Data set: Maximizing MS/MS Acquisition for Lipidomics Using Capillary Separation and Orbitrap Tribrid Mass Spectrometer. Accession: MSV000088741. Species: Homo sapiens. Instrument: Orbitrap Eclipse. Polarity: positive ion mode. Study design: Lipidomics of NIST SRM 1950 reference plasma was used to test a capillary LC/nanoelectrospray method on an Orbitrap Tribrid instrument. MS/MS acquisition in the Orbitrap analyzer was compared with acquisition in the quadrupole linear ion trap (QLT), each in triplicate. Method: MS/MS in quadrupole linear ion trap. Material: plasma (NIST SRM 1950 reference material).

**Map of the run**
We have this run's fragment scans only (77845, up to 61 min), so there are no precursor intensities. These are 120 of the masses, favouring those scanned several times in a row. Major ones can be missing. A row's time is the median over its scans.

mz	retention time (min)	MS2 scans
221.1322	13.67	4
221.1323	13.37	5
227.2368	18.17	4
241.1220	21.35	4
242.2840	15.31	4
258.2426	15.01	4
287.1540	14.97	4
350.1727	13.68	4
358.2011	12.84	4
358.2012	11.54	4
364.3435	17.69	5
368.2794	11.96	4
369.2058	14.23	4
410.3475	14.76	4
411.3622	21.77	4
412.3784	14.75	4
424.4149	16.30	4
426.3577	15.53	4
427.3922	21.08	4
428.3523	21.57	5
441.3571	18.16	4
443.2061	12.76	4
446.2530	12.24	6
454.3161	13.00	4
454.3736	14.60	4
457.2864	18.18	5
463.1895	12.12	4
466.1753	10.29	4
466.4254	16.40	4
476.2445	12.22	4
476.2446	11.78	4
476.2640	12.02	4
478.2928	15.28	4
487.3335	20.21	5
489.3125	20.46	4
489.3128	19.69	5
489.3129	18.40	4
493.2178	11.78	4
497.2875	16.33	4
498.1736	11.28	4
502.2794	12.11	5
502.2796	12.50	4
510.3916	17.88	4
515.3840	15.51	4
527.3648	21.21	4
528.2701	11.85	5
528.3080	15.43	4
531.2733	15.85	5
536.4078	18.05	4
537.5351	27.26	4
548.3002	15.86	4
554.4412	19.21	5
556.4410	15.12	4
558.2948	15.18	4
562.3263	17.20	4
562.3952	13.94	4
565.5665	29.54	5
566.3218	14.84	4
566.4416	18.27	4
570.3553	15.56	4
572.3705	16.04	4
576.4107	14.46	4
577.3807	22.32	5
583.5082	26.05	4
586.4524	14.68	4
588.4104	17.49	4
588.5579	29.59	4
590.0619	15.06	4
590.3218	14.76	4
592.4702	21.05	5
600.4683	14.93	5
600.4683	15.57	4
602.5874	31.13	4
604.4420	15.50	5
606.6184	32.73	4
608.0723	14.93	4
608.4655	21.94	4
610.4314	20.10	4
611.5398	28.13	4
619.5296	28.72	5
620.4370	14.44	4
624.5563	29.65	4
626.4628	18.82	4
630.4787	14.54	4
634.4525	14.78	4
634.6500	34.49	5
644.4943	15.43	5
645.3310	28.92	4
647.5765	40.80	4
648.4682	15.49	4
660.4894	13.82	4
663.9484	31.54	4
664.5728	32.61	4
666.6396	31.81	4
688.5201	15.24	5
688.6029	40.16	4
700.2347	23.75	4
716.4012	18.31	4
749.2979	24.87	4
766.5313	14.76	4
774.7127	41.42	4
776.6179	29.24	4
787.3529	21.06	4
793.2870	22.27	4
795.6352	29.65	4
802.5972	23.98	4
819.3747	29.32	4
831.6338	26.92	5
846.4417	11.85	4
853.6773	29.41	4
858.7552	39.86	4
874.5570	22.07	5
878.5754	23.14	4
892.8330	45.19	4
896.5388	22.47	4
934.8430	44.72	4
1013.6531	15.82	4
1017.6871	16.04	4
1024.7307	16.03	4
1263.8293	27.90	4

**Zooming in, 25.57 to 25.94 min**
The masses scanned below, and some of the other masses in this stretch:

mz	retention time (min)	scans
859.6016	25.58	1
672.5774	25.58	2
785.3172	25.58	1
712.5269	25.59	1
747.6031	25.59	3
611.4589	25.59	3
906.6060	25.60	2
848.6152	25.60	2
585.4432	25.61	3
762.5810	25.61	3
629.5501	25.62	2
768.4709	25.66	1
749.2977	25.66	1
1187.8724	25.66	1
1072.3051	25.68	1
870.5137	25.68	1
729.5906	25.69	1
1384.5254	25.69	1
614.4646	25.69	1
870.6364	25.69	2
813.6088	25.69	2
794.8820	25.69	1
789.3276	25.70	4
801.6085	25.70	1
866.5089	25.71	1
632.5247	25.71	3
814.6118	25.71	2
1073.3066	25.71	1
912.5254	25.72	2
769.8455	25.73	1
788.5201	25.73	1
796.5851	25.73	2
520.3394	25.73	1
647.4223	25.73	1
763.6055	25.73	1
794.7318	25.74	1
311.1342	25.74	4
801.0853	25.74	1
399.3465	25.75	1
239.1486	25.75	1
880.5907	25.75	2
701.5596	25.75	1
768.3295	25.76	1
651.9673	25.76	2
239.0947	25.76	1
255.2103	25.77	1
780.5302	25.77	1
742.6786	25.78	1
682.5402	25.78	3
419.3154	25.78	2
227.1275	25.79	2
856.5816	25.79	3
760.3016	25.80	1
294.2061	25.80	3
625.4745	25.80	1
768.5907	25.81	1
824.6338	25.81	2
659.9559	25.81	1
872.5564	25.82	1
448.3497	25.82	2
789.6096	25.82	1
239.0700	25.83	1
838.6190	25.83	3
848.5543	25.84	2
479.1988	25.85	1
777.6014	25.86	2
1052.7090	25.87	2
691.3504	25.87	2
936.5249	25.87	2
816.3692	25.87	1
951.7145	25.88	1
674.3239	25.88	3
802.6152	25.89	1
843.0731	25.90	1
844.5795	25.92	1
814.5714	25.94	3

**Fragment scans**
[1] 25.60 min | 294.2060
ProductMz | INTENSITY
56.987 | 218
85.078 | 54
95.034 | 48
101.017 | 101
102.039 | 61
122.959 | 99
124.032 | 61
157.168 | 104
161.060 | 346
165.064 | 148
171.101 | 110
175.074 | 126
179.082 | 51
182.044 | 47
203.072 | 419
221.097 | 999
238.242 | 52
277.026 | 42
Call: Best ion formula, uncertain: C17H28NO3+. Much of the strong signal is not assigned to this ion.

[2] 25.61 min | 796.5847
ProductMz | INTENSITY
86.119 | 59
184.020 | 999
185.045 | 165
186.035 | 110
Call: Best ion formula, uncertain: C45H83NO8P+.

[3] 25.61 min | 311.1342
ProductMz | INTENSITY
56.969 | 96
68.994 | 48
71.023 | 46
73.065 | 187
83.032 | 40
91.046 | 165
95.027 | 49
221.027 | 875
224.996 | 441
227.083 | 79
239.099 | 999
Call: Reads as siloxane background ion. This scan alone may not settle the call. (p = 0.93)

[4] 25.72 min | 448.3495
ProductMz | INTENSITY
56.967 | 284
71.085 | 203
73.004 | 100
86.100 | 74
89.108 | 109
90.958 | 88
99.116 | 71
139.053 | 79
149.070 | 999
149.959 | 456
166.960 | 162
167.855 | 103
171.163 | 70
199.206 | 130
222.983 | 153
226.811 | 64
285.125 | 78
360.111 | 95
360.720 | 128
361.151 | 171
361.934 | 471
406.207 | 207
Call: No annotation.

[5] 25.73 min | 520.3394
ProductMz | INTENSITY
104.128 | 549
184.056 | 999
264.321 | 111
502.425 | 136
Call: Composition C26H51NO7P+; not identified further. This scan alone may not settle the call.

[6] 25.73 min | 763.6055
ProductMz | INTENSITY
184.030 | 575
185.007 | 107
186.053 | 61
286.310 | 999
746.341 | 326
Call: A weak lead: PC 34:0, C42H84NO8P, [M+H]+. The selected precursor is its M+1 isotope peak. (p = 0.61)

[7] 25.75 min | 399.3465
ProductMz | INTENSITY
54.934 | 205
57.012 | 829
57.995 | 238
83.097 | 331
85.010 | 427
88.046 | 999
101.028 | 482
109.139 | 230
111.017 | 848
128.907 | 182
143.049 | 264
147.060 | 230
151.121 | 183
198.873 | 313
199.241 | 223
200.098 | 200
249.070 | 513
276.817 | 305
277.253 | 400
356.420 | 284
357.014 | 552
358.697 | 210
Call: Not annotated.

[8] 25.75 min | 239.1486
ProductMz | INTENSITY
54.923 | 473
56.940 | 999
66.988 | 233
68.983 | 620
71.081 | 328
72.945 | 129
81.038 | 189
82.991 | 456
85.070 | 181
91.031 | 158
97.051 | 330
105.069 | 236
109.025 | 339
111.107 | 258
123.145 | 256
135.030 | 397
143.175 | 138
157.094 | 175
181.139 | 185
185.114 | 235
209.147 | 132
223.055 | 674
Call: Not annotated.

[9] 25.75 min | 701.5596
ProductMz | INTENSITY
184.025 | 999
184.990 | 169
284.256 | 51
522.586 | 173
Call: Composition C39H78N2O6P+; not identified further. This scan alone may not settle the call.

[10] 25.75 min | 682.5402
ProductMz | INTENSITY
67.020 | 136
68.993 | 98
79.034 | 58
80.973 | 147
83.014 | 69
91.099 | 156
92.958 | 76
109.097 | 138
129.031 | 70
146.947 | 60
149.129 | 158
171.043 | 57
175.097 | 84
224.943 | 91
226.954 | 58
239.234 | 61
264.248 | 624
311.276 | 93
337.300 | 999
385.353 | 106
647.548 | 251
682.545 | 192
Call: Best ion formula, uncertain: C43H72NO5+. This scan alone may not settle the call. Much of the strong signal is not assigned to this ion.

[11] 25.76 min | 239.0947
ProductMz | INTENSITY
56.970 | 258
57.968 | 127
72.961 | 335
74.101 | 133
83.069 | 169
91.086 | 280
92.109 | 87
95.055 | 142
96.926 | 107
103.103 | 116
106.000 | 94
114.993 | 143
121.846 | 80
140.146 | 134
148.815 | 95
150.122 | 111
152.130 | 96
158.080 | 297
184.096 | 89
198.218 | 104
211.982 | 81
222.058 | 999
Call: Not annotated.

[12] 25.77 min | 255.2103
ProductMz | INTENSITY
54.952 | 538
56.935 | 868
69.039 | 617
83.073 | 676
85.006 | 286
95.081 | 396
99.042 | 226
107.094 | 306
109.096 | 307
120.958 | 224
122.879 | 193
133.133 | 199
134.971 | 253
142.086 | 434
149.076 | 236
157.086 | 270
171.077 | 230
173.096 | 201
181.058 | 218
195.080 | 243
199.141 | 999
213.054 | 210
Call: Not annotated.

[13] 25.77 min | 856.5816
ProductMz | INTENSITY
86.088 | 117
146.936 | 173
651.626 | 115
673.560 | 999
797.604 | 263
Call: Composition C48H84NNaO8P+; not identified further. This scan alone may not settle the call.

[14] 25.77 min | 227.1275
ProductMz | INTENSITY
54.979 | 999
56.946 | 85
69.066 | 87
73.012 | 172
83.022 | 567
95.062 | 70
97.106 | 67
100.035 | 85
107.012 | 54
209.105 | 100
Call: Best ion formula, uncertain: C12H19O4+. This scan alone may not settle the call. Much of the strong signal is not assigned to this ion.

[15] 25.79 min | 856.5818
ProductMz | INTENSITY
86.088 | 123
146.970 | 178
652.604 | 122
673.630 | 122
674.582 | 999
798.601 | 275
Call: A weak lead: PC 40:6, C48H84NO8P, [M+Na]+. This scan alone may not settle the call. (p = 0.57)

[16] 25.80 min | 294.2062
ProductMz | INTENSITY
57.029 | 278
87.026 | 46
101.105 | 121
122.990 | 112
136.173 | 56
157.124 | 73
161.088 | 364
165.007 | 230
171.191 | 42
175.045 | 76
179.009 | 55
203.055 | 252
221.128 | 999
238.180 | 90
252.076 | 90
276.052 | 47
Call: Best ion formula, uncertain: C17H28NO3+. Much of the strong signal is not assigned to this ion.

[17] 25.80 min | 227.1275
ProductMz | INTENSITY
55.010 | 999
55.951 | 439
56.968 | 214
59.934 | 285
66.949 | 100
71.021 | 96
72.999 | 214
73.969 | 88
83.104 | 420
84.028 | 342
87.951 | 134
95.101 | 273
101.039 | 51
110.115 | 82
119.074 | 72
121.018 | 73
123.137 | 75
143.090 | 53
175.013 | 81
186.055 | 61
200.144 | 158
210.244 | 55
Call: Composition C12H19O4+; not identified further. This scan alone may not settle the call. Much of the strong signal is not assigned to this ion.

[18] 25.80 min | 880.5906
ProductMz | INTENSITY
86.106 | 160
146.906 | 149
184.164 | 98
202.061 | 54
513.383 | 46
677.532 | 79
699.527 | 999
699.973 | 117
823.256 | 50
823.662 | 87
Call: Best ion formula, uncertain: C45H87NO13P+. This scan alone may not settle the call. (p = 0.72).
Annotated peaks:
  699.527 C39H73NO9+•
  677.532 C41H73O7+

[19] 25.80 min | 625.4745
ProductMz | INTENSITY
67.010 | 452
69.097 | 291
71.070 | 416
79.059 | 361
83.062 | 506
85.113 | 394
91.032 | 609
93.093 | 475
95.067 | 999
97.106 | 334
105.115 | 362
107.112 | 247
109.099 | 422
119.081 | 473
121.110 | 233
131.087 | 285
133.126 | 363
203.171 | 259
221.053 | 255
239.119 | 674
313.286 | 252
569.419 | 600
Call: Unassigned.

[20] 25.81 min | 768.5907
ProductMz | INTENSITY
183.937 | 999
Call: Best ion formula, uncertain: C44H83NO7P+. Much of the strong signal is not assigned to this ion.

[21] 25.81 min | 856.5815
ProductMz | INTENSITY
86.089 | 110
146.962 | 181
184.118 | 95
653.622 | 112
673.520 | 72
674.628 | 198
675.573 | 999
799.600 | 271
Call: Best ion formula, uncertain: C48H84NNaO8P+. This scan alone may not settle the call.

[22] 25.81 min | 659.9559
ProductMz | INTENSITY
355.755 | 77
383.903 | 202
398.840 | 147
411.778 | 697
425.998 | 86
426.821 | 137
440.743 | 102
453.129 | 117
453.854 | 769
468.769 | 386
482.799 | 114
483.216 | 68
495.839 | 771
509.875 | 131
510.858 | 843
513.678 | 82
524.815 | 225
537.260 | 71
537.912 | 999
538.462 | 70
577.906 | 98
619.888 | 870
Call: Reads as inorganic or metal-containing ion. (p = 0.65)

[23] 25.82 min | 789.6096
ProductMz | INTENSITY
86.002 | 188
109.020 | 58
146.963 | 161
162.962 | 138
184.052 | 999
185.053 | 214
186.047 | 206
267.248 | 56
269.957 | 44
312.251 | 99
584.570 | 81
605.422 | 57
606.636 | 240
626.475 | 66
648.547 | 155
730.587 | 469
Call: Best ion formula, uncertain: C43H86N2O8P+. Another ion of the same compound would help confirm this. (p = 0.63).
Annotated peaks:
  648.547 C40H75NO3P+
  626.475 C32H69NO8P+

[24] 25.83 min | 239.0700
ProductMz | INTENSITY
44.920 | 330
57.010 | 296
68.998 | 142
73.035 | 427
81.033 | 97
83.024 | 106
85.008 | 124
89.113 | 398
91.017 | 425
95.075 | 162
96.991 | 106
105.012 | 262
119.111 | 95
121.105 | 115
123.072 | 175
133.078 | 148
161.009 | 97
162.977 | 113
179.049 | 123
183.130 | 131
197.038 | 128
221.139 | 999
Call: Precursor loses C2H4O2 to 179.049.

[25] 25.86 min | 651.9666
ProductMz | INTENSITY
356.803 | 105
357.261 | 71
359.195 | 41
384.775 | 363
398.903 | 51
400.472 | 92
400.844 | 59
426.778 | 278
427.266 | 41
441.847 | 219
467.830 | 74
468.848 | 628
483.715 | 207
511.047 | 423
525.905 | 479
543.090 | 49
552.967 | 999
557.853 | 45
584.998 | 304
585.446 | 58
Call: Reads as inorganic or metal-containing ion. (p = 0.65)

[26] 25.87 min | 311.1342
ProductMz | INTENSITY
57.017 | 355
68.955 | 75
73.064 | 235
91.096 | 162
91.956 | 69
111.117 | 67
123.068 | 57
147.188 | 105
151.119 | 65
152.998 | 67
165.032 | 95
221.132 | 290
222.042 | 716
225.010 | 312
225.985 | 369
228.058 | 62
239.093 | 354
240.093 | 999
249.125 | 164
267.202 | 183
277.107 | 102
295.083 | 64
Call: Reads as siloxane background ion. This scan alone may not settle the call. (p = 0.93)

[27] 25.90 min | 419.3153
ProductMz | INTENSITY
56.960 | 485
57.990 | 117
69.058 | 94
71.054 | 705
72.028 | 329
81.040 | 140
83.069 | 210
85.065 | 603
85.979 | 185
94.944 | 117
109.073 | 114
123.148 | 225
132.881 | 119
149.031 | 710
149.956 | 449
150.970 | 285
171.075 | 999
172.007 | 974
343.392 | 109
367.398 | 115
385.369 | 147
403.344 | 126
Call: Best ion formula, uncertain: C26H43O4+. Much of the strong signal is not assigned to this ion.

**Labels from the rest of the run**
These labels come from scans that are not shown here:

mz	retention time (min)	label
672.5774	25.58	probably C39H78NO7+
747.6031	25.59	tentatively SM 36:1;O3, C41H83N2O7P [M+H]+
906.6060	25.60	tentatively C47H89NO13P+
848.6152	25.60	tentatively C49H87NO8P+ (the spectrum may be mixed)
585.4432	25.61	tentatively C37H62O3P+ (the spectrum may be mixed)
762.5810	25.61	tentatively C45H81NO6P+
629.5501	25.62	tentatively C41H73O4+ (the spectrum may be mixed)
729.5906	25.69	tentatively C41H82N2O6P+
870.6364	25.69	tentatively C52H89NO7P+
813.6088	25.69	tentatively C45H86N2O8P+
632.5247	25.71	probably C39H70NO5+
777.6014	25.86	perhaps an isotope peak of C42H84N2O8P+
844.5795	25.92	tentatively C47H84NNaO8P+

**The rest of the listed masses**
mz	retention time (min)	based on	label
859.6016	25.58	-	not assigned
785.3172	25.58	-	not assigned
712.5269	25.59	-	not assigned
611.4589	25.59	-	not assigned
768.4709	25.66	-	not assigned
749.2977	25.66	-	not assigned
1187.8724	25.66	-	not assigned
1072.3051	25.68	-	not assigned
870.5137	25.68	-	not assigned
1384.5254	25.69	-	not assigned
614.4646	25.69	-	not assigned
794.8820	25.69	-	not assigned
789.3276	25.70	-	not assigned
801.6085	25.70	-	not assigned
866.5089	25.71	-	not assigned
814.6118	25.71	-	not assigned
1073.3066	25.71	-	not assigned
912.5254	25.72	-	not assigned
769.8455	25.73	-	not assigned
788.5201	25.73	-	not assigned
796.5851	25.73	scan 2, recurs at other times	tentatively C45H83NO8P+ (perhaps background, or a peak's tail)
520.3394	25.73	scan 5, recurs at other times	probably C26H51NO7P+ (perhaps background, or a peak's tail)
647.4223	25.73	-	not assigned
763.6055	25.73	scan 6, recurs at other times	perhaps an isotope peak of C42H85NO8P+ (perhaps background, or a peak's tail)
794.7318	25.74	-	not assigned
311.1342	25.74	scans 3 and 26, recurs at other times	probably a siloxane background ion (perhaps background, or a peak's tail)
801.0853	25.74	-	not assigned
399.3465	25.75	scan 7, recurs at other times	not assigned (perhaps background, or a peak's tail)
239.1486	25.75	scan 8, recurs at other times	not assigned (perhaps background, or a peak's tail)
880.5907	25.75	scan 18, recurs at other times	tentatively C45H87NO13P+ (perhaps background, or a peak's tail)
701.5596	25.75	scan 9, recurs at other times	probably C39H78N2O6P+ (perhaps background, or a peak's tail)
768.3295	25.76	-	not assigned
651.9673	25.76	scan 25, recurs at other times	probably an inorganic or metal-containing ion (perhaps background, or a peak's tail)
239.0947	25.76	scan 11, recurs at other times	not assigned (perhaps background, or a peak's tail)
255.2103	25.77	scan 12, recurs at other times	not assigned (perhaps background, or a peak's tail)
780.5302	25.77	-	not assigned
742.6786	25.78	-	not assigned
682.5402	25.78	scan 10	tentatively C43H72NO5+ (the spectrum may be mixed)
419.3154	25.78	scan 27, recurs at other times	tentatively C26H43O4+ (the spectrum may be mixed) (perhaps background, or a peak's tail)
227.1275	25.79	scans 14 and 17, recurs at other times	tentatively C12H19O4+ (the spectrum may be mixed) (perhaps background, or a peak's tail)
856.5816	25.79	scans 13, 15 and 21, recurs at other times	tentatively PC 40:6, C48H84NO8P [M+Na]+ (perhaps background, or a peak's tail)
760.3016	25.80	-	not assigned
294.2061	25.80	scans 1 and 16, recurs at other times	tentatively C17H28NO3+ (the spectrum may be mixed) (perhaps background, or a peak's tail)
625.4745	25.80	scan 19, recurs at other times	not assigned (perhaps background, or a peak's tail)
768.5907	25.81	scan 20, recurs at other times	tentatively C44H83NO7P+ (the spectrum may be mixed) (perhaps background, or a peak's tail)
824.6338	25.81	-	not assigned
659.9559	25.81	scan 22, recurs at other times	probably an inorganic or metal-containing ion (perhaps background, or a peak's tail)
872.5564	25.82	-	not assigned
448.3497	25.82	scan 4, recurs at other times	not assigned (perhaps background, or a peak's tail)
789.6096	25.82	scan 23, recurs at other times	tentatively C43H86N2O8P+ (perhaps background, or a peak's tail)
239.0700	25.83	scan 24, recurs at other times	not assigned (perhaps background, or a peak's tail)
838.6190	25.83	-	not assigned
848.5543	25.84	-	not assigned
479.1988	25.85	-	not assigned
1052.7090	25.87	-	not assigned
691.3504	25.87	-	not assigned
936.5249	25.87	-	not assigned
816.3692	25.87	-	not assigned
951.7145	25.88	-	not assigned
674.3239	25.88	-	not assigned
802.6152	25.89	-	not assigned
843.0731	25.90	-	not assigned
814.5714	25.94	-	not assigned